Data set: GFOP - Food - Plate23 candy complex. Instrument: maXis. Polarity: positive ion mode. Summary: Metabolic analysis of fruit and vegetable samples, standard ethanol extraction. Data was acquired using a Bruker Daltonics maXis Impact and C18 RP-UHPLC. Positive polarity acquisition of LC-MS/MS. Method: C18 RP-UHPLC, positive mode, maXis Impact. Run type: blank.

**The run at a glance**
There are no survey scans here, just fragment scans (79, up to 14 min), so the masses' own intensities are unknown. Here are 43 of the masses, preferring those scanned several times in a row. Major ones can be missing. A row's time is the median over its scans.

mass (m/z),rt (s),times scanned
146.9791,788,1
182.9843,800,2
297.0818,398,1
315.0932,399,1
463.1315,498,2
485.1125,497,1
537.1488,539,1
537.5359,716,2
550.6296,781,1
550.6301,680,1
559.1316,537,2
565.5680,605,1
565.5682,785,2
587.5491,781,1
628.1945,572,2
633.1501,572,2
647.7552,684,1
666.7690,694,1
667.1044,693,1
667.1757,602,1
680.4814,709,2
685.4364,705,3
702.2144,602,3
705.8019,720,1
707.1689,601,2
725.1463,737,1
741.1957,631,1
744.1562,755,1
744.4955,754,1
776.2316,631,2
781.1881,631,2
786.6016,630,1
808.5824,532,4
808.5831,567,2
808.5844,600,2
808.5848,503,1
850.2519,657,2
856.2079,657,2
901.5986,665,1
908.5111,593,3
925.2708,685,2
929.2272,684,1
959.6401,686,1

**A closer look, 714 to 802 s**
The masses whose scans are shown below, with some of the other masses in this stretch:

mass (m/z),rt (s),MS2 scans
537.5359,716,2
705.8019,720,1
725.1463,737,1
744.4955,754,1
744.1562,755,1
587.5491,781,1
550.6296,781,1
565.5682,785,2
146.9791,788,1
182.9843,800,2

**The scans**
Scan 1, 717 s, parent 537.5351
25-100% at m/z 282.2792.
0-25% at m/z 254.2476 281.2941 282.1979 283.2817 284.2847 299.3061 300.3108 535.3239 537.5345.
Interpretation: Tentatively N-[2-(hexadecanoylamino)ethyl]hexadecanamide, CCCCCCCCCCCCCCCC(=O)NCCNC(=O)CCCCCCCCCCCCCCC or a related isomer (C34H68N2O2, [M+H]+). Class: Fatty Acyls.
Annotated peaks: 281.2941: C18H37N2+; 282.2792: C18H36NO+; 299.3061: C18H39N2O+; 537.5345: C34H69N2O2+ precursor

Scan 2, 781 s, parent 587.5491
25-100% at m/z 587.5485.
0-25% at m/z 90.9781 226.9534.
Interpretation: Tentatively N-[2-(hexadecanoylamino)ethyl]octadecanamide, CCCCCCCCCCCCCCCCCC(=O)NCCNC(=O)CCCCCCCCCCCCCCC or a related isomer (C36H72N2O2, [M+Na]+). Another ion of the same compound would help confirm this.

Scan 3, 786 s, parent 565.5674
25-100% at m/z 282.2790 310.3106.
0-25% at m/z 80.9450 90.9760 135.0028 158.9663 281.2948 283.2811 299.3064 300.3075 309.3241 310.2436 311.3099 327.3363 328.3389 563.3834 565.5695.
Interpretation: Appears at about the same time as scan 2, and the two masses fit one molecule, C36H72N2O2, as [M+Na]+ there and [M+H]+ here. Likely N-[2-(hexadecanoylamino)ethyl]octadecanamide, CCCCCCCCCCCCCCCCCC(=O)NCCNC(=O)CCCCCCCCCCCCCCC or a close isomer (C36H72N2O2, [M+H]+). Class: Fatty Acyls.
Annotated peaks: 281.2948: C18H37N2+; 282.2790: C18H36NO+; 299.3064: C18H39N2O+; 309.3241: C20H41N2+; 310.3106: C20H40NO+; 327.3363: C20H43N2O+; 565.5695: C36H73N2O2+ precursor

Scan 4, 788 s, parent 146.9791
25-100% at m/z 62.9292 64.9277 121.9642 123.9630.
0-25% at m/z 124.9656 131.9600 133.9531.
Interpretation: Likely inorganic or metal-containing ion.

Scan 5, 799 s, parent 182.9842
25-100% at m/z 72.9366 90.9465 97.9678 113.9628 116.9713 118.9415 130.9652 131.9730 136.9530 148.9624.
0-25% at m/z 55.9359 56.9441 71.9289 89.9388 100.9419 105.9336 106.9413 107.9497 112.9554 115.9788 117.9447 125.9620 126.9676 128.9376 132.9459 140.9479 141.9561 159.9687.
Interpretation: Likely inorganic or metal-containing ion.

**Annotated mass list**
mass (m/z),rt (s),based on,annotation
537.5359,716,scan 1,"tentatively N-[2-(hexadecanoylamino)ethyl]hexadecanamide or an isomer, C34H68N2O2 [M+H]+, usually a lab contaminant"
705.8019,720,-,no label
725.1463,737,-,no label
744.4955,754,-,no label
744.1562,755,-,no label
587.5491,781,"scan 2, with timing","probably [M+Na]+ of the molecule that gives 565.5682 (likely N-[2-(hexadecanoylamino)ethyl]octadecanamide or an isomer), usually a lab contaminant"
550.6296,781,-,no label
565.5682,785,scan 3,"likely N-[2-(hexadecanoylamino)ethyl]octadecanamide or an isomer, C36H72N2O2 [M+H]+, usually a lab contaminant"
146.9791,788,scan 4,probably an inorganic or metal-containing ion
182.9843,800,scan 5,probably an inorganic or metal-containing ion

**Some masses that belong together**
- At 785 s, 2 masses probably come from one molecule, likely N-[2-(hexadecanoylamino)ethyl]octadecanamide or an isomer (C36H72N2O2), usually a lab contaminant: 565.5682 [M+H]+ and 587.5491 [M+Na]+.